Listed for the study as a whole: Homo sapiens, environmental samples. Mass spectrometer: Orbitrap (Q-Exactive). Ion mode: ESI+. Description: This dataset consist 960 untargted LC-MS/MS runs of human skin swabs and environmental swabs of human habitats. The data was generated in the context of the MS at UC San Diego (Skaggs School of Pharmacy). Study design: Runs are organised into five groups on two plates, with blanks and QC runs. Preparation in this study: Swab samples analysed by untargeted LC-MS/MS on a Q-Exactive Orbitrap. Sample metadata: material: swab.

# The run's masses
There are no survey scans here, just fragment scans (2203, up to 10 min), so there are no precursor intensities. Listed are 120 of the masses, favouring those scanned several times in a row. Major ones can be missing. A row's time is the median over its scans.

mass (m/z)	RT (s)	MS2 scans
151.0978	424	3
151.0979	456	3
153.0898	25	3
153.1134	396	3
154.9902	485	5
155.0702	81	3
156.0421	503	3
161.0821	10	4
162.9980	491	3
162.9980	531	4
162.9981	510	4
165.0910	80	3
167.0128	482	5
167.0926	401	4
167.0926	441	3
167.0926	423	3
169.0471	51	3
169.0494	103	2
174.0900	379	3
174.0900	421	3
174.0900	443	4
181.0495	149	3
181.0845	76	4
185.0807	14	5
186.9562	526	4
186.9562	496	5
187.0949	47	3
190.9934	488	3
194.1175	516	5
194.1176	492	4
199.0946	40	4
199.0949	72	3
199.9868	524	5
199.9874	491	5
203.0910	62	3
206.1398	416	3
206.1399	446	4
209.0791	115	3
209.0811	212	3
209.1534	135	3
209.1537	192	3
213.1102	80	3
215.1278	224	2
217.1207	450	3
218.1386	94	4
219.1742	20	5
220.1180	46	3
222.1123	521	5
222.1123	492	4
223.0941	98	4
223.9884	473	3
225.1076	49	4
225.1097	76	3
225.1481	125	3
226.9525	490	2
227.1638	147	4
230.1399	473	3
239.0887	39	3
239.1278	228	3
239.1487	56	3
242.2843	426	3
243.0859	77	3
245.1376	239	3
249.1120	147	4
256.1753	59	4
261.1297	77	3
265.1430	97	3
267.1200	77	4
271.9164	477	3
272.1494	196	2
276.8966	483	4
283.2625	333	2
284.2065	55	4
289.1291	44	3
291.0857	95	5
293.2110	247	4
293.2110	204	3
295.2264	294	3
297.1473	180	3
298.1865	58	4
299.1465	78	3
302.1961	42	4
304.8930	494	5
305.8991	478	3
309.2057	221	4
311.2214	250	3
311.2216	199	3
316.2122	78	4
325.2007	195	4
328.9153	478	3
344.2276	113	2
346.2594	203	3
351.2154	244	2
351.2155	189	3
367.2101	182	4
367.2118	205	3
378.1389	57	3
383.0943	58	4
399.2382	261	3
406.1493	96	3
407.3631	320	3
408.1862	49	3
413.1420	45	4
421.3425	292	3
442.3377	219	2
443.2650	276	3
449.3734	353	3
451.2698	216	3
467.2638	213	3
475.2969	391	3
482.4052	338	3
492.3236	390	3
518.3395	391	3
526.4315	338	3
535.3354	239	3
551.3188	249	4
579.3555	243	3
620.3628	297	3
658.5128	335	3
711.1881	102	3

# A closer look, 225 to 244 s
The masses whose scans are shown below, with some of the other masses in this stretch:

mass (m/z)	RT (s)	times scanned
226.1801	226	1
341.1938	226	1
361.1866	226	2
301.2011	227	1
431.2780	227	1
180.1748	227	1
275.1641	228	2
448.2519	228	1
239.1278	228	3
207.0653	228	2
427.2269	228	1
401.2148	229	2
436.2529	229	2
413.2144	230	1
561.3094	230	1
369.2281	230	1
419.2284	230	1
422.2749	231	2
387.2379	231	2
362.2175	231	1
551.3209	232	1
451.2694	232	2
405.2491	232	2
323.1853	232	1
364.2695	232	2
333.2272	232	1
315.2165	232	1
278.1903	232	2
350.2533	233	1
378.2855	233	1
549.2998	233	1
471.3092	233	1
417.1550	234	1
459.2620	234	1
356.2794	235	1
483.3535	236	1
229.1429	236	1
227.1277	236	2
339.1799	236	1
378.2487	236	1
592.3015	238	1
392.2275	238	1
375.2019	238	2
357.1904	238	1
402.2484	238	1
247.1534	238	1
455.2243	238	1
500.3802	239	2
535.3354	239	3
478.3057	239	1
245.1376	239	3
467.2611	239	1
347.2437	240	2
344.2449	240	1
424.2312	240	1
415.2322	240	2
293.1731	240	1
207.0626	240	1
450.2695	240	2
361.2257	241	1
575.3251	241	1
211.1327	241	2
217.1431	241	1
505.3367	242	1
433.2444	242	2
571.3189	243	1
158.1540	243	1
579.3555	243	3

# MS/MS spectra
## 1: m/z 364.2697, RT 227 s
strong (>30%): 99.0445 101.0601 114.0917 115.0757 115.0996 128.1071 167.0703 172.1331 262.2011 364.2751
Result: Ranked ion formulas (unconfirmed): C18H38NO6+, score 0.54. If C18H38NO6+: fragments: 262.2011 C13H28NO4+, 172.1331 C9H18NO2+, 167.0703 C9H11O3+, 115.0757 C6H11O2+, 101.0601 C5H9O2+, 99.0445 C5H7O2+. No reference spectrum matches.

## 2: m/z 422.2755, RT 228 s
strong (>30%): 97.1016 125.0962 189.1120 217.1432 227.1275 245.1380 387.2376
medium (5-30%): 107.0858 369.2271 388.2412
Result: Best ion formula, uncertain: C20H40NO8+.
Fragment ions: 387.2376 = C20H35O7+; 369.2271 = C20H33O6+; 245.1380 = C12H21O5+; 227.1275 = C12H19O4+; 217.1432 = C11H21O4+; 189.1120 = C9H17O4+; 107.0858 = C8H11+; 97.1016 = C7H13+

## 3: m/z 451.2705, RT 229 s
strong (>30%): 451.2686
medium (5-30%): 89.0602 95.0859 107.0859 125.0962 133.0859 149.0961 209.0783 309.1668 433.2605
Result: Neutral losses: H2O to 433.2605. Small ions: 149.0961 C10H13O+, 107.0859 C8H11+, 95.0859 C7H11+, 89.0602 C4H9O2+. No confident formula. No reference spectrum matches.

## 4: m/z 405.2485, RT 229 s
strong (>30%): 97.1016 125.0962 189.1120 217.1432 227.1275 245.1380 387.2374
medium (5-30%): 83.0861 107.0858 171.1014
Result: Best ion formula, uncertain: C20H37O8+.
Fragment ions: 387.2374 = C20H35O7+; 245.1380 = C12H21O5+; 227.1275 = C12H19O4+; 217.1432 = C11H21O4+; 189.1120 = C9H17O4+; 171.1014 = C9H15O3+; 107.0858 = C8H11+; 97.1016 = C7H13+; 83.0861 = C6H11+

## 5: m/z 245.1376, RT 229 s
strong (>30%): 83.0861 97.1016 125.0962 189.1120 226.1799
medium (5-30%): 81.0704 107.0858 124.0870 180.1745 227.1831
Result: Neutral losses: C6H10O5 to 83.0861. Small ions: 124.0870 C6H10N3+, 107.0858 C8H11+, 97.1016 C7H13+, 83.0861 C6H11+, 81.0704 C6H9+. No confident formula. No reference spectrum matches.

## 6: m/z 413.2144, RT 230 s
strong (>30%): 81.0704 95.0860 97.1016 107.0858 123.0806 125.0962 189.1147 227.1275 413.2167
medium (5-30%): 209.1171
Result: Small ions: 123.0806 C8H11O+, 107.0858 C8H11+, 97.1016 C7H13+, 95.0860 C7H11+, 81.0704 C6H9+. No confident formula. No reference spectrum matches.

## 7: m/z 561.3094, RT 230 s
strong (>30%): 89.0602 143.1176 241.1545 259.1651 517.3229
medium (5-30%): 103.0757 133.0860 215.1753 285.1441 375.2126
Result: Small ions: 103.0757 C5H11O2+, 89.0602 C4H9O2+. No confident formula. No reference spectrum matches.

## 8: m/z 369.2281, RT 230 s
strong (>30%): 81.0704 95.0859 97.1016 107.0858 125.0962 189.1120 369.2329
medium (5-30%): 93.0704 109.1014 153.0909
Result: Small ions: 109.1014 C8H13+, 107.0858 C8H11+, 97.1016 C7H13+, 95.0859 C7H11+, 93.0704 C7H9+, 81.0704 C6H9+. Ranked ion formulas (unconfirmed): C20H33O6+, score 0.20. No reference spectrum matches. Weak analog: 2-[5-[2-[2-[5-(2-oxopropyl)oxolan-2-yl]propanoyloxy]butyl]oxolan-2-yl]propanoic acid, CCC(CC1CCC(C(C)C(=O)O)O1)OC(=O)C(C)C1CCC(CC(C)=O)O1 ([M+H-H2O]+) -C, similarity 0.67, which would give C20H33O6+.

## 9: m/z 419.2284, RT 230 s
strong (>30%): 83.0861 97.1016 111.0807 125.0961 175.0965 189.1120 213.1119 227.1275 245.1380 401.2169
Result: Best ion formula, uncertain: C20H35O9+.
Fragment ions: 401.2169 = C20H33O8+; 245.1380 = C12H21O5+; 227.1275 = C12H19O4+; 213.1119 = C11H17O4+; 189.1120 = C9H17O4+; 175.0965 = C8H15O4+; 111.0807 = C7H11O+; 97.1016 = C7H13+; 83.0861 = C6H11+

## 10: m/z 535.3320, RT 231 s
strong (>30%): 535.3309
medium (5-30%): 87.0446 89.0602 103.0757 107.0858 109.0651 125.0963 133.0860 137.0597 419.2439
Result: Small ions: 109.0651 C7H9O+, 107.0858 C8H11+, 103.0757 C5H11O2+, 89.0602 C4H9O2+, 87.0446 C4H7O2+. No confident formula. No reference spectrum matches.

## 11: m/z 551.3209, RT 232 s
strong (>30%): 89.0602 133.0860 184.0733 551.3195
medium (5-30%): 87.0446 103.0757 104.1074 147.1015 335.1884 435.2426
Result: Small ions: 147.1015 C7H15O3+, 104.1074 C5H14NO+, 103.0757 C5H11O2+, 89.0602 C4H9O2+, 87.0446 C4H7O2+. No confident formula. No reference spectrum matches.

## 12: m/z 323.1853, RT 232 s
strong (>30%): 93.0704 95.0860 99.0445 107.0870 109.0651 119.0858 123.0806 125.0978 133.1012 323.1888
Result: Small ions: 123.0806 C8H11O+, 119.0858 C9H11+, 109.0651 C7H9O+, 99.0445 C5H7O2+, 95.0860 C7H11+, 93.0704 C7H9+. No confident formula. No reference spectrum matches.

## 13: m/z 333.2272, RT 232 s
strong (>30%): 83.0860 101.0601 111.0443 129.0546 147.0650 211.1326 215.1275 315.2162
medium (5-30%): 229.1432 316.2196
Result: Ion C17H33O6+, likely [M+H]+ of C17H32O6; structure open. (p = 0.99).
Fragment ions: 315.2162 = C17H31O5+; 229.1432 = C12H21O4+; 215.1275 = C11H19O4+; 147.0650 = C6H11O4+; 129.0546 = C6H9O3+; 111.0443 = C6H7O2+; 101.0601 = C5H9O2+; 83.0860 = C6H11+

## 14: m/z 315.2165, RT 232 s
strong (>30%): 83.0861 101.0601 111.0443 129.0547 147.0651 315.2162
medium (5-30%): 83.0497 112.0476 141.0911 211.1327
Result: Appears at about the same time as scan 13, and together they fit one molecule, C17H32O6, as [M+H]+ there and [M+H-H2O]+ here. The ion is then C17H31O5+.
Fragment ions: 315.2162 = C17H31O5+ (precursor); 211.1327 = C12H19O3+; 147.0651 = C6H11O4+; 141.0911 = C8H13O2+; 129.0547 = C6H9O3+; 111.0443 = C6H7O2+; 101.0601 = C5H9O2+; 83.0861 = C6H11+; 83.0497 = C5H7O+

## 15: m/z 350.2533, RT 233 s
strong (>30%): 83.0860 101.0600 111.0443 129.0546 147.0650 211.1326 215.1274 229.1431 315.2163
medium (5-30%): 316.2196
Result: Comes out with scan 13, and the two masses fit one molecule, C17H32O6, as [M+H]+ there and [M+NH4]+ here. So this ion is probably C17H36NO6+.
Fragment ions: 315.2163 = C17H31O5+; 147.0650 = C6H11O4+; 129.0546 = C6H9O3+; 111.0443 = C6H7O2+; 101.0600 = C5H9O2+; 83.0860 = C6H11+

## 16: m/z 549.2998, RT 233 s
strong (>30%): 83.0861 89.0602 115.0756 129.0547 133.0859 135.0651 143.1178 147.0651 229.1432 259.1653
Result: Small ions: 143.1178 C7H15N2O+, 129.0547 C6H9O3+, 115.0756 C6H11O2+, 89.0602 C4H9O2+, 83.0861 C6H11+. Ranked ion formulas (unconfirmed): C29H45N2O6S+, score 0.12. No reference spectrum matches.

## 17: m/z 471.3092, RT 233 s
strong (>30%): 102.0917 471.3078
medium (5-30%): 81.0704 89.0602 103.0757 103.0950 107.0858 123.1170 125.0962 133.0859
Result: Small ions: 123.1170 C9H15+, 107.0858 C8H11+, 103.0757 C5H11O2+, 102.0917 C5H12NO+, 89.0602 C4H9O2+, 81.0704 C6H9+. No confident formula. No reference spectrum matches.

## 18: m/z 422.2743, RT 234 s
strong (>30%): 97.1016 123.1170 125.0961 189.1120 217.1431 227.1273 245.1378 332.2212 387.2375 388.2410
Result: Composition C20H40NO8+; not identified further. (p = 0.99).
Fragment ions: 387.2375 = C20H35O7+; 332.2212 = C20H30NO3+; 245.1378 = C12H21O5+; 227.1273 = C12H19O4+; 217.1431 = C11H21O4+; 189.1120 = C9H17O4+; 123.1170 = C9H15+; 97.1016 = C7H13+

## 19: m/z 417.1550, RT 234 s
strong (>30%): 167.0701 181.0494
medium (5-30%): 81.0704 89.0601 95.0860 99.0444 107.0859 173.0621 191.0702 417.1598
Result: Ion C22H25O8+, likely [M+H]+ of C22H24O8; structure open. (p = 0.77).
Fragment ions: 417.1598 = C22H25O8+ (precursor); 191.0702 = C11H11O3+; 181.0494 = C9H9O4+; 167.0701 = C9H11O3+; 107.0859 = C8H11+; 99.0444 = C5H7O2+; 95.0860 = C7H11+; 89.0601 = C4H9O2+; 81.0704 = C6H9+
Ranked candidates: COc1cc(C2OCC3C(c4cc(OC)c5c(c4)OCO5)OCC23)cc(OC)c1O as [M+H]+: 0.07; COc1cc(C2OCC3C(c4cc(OC)c(O)c(OC)c4)OCC23)cc(C=O)c1O as [M+H]+: 0.04; Ciwujiatone, COc1cc(C(=O)C2COC(c3cc(OC)c(O)c(OC)c3)C2CO)cc(OC)c1O as [M+H-H2O]+: 0.04; 1-Acetoxypinoresinol, COc1cc(C2OCC3(OC(C)=O)C(c4ccc(O)c(OC)c4)OCC23)ccc1O as [M+H]+: 0.04; other: 0.81

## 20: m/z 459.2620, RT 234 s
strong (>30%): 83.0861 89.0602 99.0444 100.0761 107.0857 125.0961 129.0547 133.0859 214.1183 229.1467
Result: Small ions: 129.0547 C6H9O3+, 107.0857 C8H11+, 100.0761 C5H10NO+, 99.0444 C5H7O2+, 89.0602 C4H9O2+, 83.0861 C6H11+. No confident formula. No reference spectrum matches.

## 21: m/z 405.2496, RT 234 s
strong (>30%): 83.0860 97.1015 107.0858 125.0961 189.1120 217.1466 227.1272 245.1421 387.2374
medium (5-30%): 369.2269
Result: Best ion formula, uncertain: C20H37O8+.
Fragment ions: 387.2374 = C20H35O7+; 369.2269 = C20H33O6+; 227.1272 = C12H19O4+; 189.1120 = C9H17O4+; 107.0858 = C8H11+; 97.1015 = C7H13+; 83.0860 = C6H11+

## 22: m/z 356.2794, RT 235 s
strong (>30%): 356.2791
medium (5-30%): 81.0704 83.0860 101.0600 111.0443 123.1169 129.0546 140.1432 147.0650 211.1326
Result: Best ion formula, uncertain: C20H38NO4+. A better scan would help confirm this. (p = 0.83).
Fragment ions: 356.2791 = C20H38NO4+ (precursor); 211.1326 = C12H19O3+; 147.0650 = C6H11O4+; 129.0546 = C6H9O3+; 123.1169 = C9H15+; 111.0443 = C6H7O2+; 101.0600 = C5H9O2+; 83.0860 = C6H11+; 81.0704 = C6H9+

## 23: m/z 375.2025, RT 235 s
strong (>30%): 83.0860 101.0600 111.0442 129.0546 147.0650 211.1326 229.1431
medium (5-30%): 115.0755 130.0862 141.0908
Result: Ion C18H31O8+, likely [M+H]+ of C18H30O8; structure open. (p = 0.82).
Fragment ions: 229.1431 = C12H21O4+; 211.1326 = C12H19O3+; 147.0650 = C6H11O4+; 141.0908 = C8H13O2+; 129.0546 = C6H9O3+; 115.0755 = C6H11O2+; 111.0442 = C6H7O2+; 101.0600 = C5H9O2+; 83.0860 = C6H11+
Ranked candidates for C18H30O8 [M+H]+: 6-[6-(5-carboxypentanoyloxy)hexoxy]-6-oxohexanoic acid, O=C(O)CCCCC(=O)OCCCCCCOC(=O)CCCCC(=O)O: 0.10; other: 0.90

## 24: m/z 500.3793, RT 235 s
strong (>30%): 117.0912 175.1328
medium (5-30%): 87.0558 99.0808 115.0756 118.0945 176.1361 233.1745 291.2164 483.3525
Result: Likely PPG (8), CC(O)COC(C)COC(C)COC(C)COC(C)COC(C)COC(C)COC(C)CO (C24H50O9, [M+NH4]+). (p = 0.76).
Fragment ions: 483.3525 = C24H51O9+; 233.1745 = C12H25O4+; 175.1328 = C9H19O3+; 117.0912 = C6H13O2+; 115.0756 = C6H11O2+; 99.0808 = C6H11O+
Ranked candidates for C24H50O9 [M+NH4]+: PPG (8), CC(O)COC(C)COC(C)COC(C)COC(C)COC(C)COC(C)COC(C)CO: 0.76; OCCCOCCCOCCCOCCCOCCCOCCCOCCCOCCCO: 0.05; CC(O)COC(C)COC(C)COC(C)COCC(C)OCC(C)OCC(C)OCC(C)O: 0.04; other: 0.15

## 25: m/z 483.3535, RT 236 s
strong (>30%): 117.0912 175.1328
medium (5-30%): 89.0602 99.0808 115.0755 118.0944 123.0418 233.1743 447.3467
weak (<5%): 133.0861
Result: Comes out with scan 24, and together they fit one molecule, C24H50O9, as [M+NH4]+ there and [M+H]+ here. [M+H]+ of C24H50O9; probably PPG (8), CC(O)COC(C)COC(C)COC(C)COC(C)COC(C)COC(C)COC(C)CO or a near isomer. (p = 0.88).
Fragment ions: 233.1743 = C12H25O4+; 175.1328 = C9H19O3+; 117.0912 = C6H13O2+; 115.0755 = C6H11O2+; 99.0808 = C6H11O+; 89.0602 = C4H9O2+
Ranked candidates for C24H50O9 [M+H]+: PPG (8), CC(O)COC(C)COC(C)COC(C)COC(C)COC(C)COC(C)COC(C)CO: 0.32; CC(O)COC(C)COC(C)COC(C)COCC(C)OCC(C)OCC(C)OCC(C)O: 0.06; other: 0.62

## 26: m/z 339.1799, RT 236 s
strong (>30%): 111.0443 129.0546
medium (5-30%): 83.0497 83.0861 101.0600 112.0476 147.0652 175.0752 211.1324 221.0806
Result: Comes out with scan 23, and together they fit one molecule, C18H30O8, as [M+H]+ there and [M+H-2H2O]+ here. That would make the ion C18H27O6+.
Fragment ions: 221.0806 = C12H13O4+; 211.1324 = C12H19O3+; 175.0752 = C11H11O2+; 147.0652 = C6H11O4+; 129.0546 = C6H9O3+; 111.0443 = C6H7O2+; 101.0600 = C5H9O2+; 83.0861 = C6H11+; 83.0497 = C5H7O+

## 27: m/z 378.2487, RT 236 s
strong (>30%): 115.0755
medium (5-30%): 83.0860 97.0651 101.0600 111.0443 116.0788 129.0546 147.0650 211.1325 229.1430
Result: Ranked ion formulas (unconfirmed): C18H36NO7+, score 0.63. If right, neutral C18H32O7, [M+NH4]+. If C18H36NO7+: assigned product ions: 229.1430 C12H21O4+, 147.0650 C6H11O4+, 129.0546 C6H9O3+, 115.0755 C6H11O2+, 111.0443 C6H7O2+, 101.0600 C5H9O2+, 97.0651 C6H9O+, 83.0860 C6H11+. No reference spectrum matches.

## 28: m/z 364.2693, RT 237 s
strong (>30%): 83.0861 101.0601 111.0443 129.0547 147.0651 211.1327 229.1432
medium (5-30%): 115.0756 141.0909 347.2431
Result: Ion C18H38NO6+, likely [M+NH4]+ of C18H34O6; structure open. (p = 1.00).
Fragment ions: 347.2431 = C18H35O6+; 147.0651 = C6H11O4+; 141.0909 = C8H13O2+; 129.0547 = C6H9O3+; 115.0756 = C6H11O2+; 111.0443 = C6H7O2+; 101.0601 = C5H9O2+; 83.0861 = C6H11+
Ranked candidates for C18H34O6 [M+NH4]+: bis(6-hydroxyhexyl) hexanedioate, O=C(CCCCC(=O)OCCCCCCO)OCCCCCCO: 0.26; other: 0.74

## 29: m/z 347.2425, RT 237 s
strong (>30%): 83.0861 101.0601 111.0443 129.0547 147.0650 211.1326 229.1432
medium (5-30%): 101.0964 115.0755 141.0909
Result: Ion C18H35O6+, likely [M+H]+ of C18H34O6; structure open. (p = 0.98). Class: Fatty Acyls.
Fragment ions: 229.1432 = C12H21O4+; 147.0650 = C6H11O4+; 141.0909 = C8H13O2+; 129.0547 = C6H9O3+; 115.0755 = C6H11O2+; 111.0443 = C6H7O2+; 101.0964 = C6H13O+; 101.0601 = C5H9O2+; 83.0861 = C6H11+
Ranked candidates for C18H34O6 [M+H]+: bis(6-hydroxyhexyl) hexanedioate, O=C(CCCCC(=O)OCCCCCCO)OCCCCCCO: 0.21; other: 0.79

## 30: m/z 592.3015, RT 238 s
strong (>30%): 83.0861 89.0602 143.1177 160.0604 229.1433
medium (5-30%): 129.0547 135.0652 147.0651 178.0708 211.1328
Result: Small ions: 143.1177 C7H15N2O+, 129.0547 C6H9O3+, 89.0602 C4H9O2+, 83.0861 C6H11+. Ranked ion formulas (unconfirmed): C33H42N3O7+, score 0.20. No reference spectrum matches.

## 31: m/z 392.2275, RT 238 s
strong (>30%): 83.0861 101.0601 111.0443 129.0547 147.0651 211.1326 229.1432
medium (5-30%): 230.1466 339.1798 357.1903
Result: Appears at about the same time as scan 23, and the two masses fit one molecule, C18H30O8, as [M+H]+ there and [M+NH4]+ here. The ion is then C18H34NO8+.
Fragment ions: 357.1903 = C18H29O7+; 339.1798 = C18H27O6+; 229.1432 = C12H21O4+; 211.1326 = C12H19O3+; 147.0651 = C6H11O4+; 129.0547 = C6H9O3+; 111.0443 = C6H7O2+; 101.0601 = C5H9O2+; 83.0861 = C6H11+
Ranked candidates for C18H30O8 [M+NH4]+: 6-[6-(5-carboxypentanoyloxy)hexoxy]-6-oxohexanoic acid, O=C(O)CCCCC(=O)OCCCCCCOC(=O)CCCCC(=O)O: 0.16; 6-[4-(5-carboxypentanoyloxy)hexoxy]-6-oxohexanoic acid, CCC(CCCOC(=O)CCCCC(=O)O)OC(=O)CCCCC(=O)O: 0.04; CC(CCCOC(=O)CCCCC(=O)O)COC(=O)CCCCC(=O)O: 0.04; 6-[5-(5-carboxypentanoyloxy)hexoxy]-6-oxohexanoic acid, CC(CCCCOC(=O)CCCCC(=O)O)OC(=O)CCCCC(=O)O: 0.04; CC(CCOC(=O)CCCCC(=O)O)CCOC(=O)CCCCC(=O)O: 0.03; other: 0.69

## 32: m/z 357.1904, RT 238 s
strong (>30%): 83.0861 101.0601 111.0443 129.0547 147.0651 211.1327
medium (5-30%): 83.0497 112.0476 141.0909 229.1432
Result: Elutes with scan 23, and the two masses fit one molecule, C18H30O8, as [M+H]+ there and [M+H-H2O]+ here. So this ion is probably C18H29O7+.
Fragment ions: 229.1432 = C12H21O4+; 211.1327 = C12H19O3+; 147.0651 = C6H11O4+; 141.0909 = C8H13O2+; 129.0547 = C6H9O3+; 111.0443 = C6H7O2+; 101.0601 = C5H9O2+; 83.0861 = C6H11+; 83.0497 = C5H7O+

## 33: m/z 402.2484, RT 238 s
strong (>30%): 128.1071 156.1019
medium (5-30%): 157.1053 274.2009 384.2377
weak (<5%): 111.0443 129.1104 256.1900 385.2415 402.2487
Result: Best ion formula, uncertain: C20H36NO7+. (p = 0.65).
Fragment ions: 402.2487 = C20H36NO7+ (precursor); 384.2377 = C20H34NO6+; 274.2009 = C14H28NO4+; 156.1019 = C8H14NO2+; 128.1071 = C7H14NO+

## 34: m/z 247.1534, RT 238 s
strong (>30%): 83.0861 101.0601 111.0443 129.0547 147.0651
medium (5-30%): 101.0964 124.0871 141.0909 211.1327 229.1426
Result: Composition C12H23O5+; not identified further. (p = 1.00).
Fragment ions: 211.1327 = C12H19O3+; 147.0651 = C6H11O4+; 141.0909 = C8H13O2+; 129.0547 = C6H9O3+; 111.0443 = C6H7O2+; 101.0964 = C6H13O+; 101.0601 = C5H9O2+; 83.0861 = C6H11+

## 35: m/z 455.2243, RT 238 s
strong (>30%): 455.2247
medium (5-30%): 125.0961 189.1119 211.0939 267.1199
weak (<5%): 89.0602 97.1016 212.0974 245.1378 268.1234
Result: Best ion formula, uncertain: C21H36NaO9+.
Fragment ions: 455.2247 = C21H36NaO9+ (precursor); 267.1199 = C12H20NaO5+; 245.1378 = C12H21O5+; 211.0939 = C9H16NaO4+; 189.1119 = C9H17O4+; 97.1016 = C7H13+; 89.0602 = C4H9O2+

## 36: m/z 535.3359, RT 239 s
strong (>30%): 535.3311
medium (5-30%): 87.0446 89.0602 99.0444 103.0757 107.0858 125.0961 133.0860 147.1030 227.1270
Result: Ranked ion formulas (unconfirmed): C29H47N2O7+, score 0.52. If right, neutral C29H46N2O7, [M+H]+. If C29H47N2O7+: peaks explained: 107.0858 C8H11+, 103.0757 C5H11O2+, 99.0444 C5H7O2+, 87.0446 C4H7O2+. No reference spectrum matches.

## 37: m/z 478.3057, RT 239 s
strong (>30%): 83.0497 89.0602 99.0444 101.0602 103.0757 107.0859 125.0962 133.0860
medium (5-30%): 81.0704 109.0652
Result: Small ions: 109.0652 C7H9O+, 107.0859 C8H11+, 103.0757 C5H11O2+, 101.0602 C5H9O2+, 99.0444 C5H7O2+, 89.0602 C4H9O2+, 83.0497 C5H7O+, 81.0704 C6H9+. No confident formula. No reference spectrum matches.

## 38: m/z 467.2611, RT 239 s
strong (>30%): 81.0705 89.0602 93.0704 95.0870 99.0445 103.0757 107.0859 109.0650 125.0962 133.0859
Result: Small ions: 109.0650 C7H9O+, 107.0859 C8H11+, 103.0757 C5H11O2+, 99.0445 C5H7O2+, 93.0704 C7H9+, 89.0602 C4H9O2+, 81.0705 C6H9+. Ranked ion formulas (unconfirmed): C23H40NaO8+, score 0.21. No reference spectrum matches.

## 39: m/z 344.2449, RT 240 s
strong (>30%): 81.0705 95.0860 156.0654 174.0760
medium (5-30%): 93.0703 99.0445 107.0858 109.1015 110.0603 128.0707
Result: Ion C18H34NO5+, likely [M+H]+ of C18H33NO5; structure open. (p = 0.75).
Fragment ions: 174.0760 = C7H12NO4+; 156.0654 = C7H10NO3+; 128.0707 = C6H10NO2+; 110.0603 = C6H8NO+; 109.1015 = C8H13+; 107.0858 = C8H11+; 99.0445 = C5H7O2+; 95.0860 = C7H11+; 93.0703 = C7H9+; 81.0705 = C6H9+

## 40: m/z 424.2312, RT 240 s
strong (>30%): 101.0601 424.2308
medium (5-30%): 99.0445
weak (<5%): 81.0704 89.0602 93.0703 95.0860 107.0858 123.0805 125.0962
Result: Small ions: 101.0601 C5H9O2+, 99.0445 C5H7O2+. Ranked ion formulas (unconfirmed): C22H34NO7+, score 0.16. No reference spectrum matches.

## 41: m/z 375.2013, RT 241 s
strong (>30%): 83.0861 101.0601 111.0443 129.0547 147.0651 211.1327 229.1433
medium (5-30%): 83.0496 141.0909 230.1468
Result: Best ion formula, uncertain: C18H31O8+. (p = 0.82).
Fragment ions: 229.1433 = C12H21O4+; 211.1327 = C12H19O3+; 147.0651 = C6H11O4+; 141.0909 = C8H13O2+; 129.0547 = C6H9O3+; 111.0443 = C6H7O2+; 101.0601 = C5H9O2+; 83.0861 = C6H11+; 83.0496 = C5H7O+

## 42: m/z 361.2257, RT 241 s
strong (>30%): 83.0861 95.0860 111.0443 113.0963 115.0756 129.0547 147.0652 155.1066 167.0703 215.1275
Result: Small ions: 155.1066 C9H15O2+, 129.0547 C6H9O3+, 115.0756 C6H11O2+, 113.0963 C7H13O+, 111.0443 C6H7O2+, 95.0860 C7H11+, 83.0861 C6H11+. No confident formula. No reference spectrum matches.

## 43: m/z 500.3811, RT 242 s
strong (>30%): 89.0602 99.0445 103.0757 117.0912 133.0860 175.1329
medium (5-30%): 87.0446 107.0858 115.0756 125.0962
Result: Ion C24H54NO9+, likely [M+NH4]+ of C24H50O9; structure open. (p = 0.80).
Fragment ions: 175.1329 = C9H19O3+; 117.0912 = C6H13O2+; 115.0756 = C6H11O2+; 107.0858 = C8H11+; 103.0757 = C5H11O2+; 99.0445 = C5H7O2+; 89.0602 = C4H9O2+; 87.0446 = C4H7O2+
Ranked candidates for C24H50O9 [M+NH4]+: PPG (8), CC(O)COC(C)COC(C)COC(C)COC(C)COC(C)COC(C)COC(C)CO: 0.10; other: 0.90

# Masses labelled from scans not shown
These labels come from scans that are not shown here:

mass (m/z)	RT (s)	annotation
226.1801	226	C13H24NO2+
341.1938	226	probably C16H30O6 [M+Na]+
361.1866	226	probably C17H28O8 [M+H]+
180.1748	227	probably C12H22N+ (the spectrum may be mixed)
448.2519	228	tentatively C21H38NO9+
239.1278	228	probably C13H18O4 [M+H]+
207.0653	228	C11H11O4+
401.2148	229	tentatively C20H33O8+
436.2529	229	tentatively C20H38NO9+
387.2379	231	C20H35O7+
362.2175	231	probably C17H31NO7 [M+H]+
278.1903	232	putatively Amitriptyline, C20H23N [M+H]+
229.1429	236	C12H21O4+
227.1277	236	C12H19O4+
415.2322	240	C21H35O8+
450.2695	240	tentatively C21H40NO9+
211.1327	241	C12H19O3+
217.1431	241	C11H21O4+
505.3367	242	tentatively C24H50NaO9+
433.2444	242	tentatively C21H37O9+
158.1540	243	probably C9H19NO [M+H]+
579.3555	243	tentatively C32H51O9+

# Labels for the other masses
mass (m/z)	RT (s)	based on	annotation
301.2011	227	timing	probably [M+H-H2O]+ of the molecule that gives 341.1938 (C16H30O6)
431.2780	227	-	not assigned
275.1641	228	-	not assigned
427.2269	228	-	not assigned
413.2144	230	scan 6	not assigned
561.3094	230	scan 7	not assigned
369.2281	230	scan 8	not assigned
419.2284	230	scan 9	tentatively C20H35O9+
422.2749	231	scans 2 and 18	tentatively C20H40NO8+
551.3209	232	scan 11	not assigned
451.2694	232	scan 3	not assigned
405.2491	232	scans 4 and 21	tentatively C20H37O8+
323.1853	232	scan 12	not assigned
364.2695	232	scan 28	probably C18H34O6 [M+NH4]+
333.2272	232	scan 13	probably C17H32O6 [M+H]+
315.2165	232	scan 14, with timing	probably [M+H-H2O]+ of the molecule that gives 333.2272 (C17H32O6)
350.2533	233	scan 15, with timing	probably [M+NH4]+ of the molecule that gives 333.2272 (C17H32O6)
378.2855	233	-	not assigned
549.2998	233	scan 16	not assigned
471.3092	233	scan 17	not assigned
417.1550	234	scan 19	probably C22H24O8 [M+H]+
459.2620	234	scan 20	not assigned
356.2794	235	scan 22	tentatively C20H38NO4+
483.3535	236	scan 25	likely PPG (8) or an isomer, C24H50O9 [M+H]+, usually a lab contaminant
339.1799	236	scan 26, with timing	probably [M+H-2H2O]+ of the molecule that gives 375.2019 (C18H30O8)
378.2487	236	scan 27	not assigned
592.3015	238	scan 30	not assigned
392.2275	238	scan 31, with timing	probably [M+NH4]+ of the molecule that gives 375.2019 (C18H30O8)
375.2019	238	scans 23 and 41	probably C18H30O8 [M+H]+
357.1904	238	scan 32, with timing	probably [M+H-H2O]+ of the molecule that gives 375.2019 (C18H30O8)
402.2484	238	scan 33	tentatively C20H36NO7+
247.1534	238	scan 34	C12H23O5+
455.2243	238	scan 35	tentatively C21H36NaO9+
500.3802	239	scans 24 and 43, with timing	probably [M+NH4]+ of the molecule that gives 483.3535 (likely PPG (8) or an isomer), usually a lab contaminant
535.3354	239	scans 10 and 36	not assigned
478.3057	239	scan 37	not assigned
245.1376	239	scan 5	not assigned
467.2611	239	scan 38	not assigned
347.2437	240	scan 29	probably C18H34O6 [M+H]+
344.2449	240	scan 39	probably C18H33NO5 [M+H]+
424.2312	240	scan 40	not assigned
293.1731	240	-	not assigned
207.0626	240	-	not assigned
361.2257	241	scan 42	not assigned
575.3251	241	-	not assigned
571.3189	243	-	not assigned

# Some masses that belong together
- At 226 s, 2 masses probably come from one molecule, C16H30O6: 341.1938 [M+Na]+ and 301.2011 [M+H-H2O]+.
- At 232 s, 3 masses probably come from one molecule, C17H32O6: 333.2272 [M+H]+, 350.2533 [M+NH4]+ and 315.2165 [M+H-H2O]+.
- At 236 s, 2 masses probably come from one molecule, likely PPG (8) or an isomer (C24H50O9), usually a lab contaminant: 483.3535 [M+H]+ and 500.3802 [M+NH4]+.
- At 238 s, 4 masses probably come from one molecule, C18H30O8: 375.2019 [M+H]+, 392.2275 [M+NH4]+, 357.1904 [M+H-H2O]+ and 339.1799 [M+H-2H2O]+.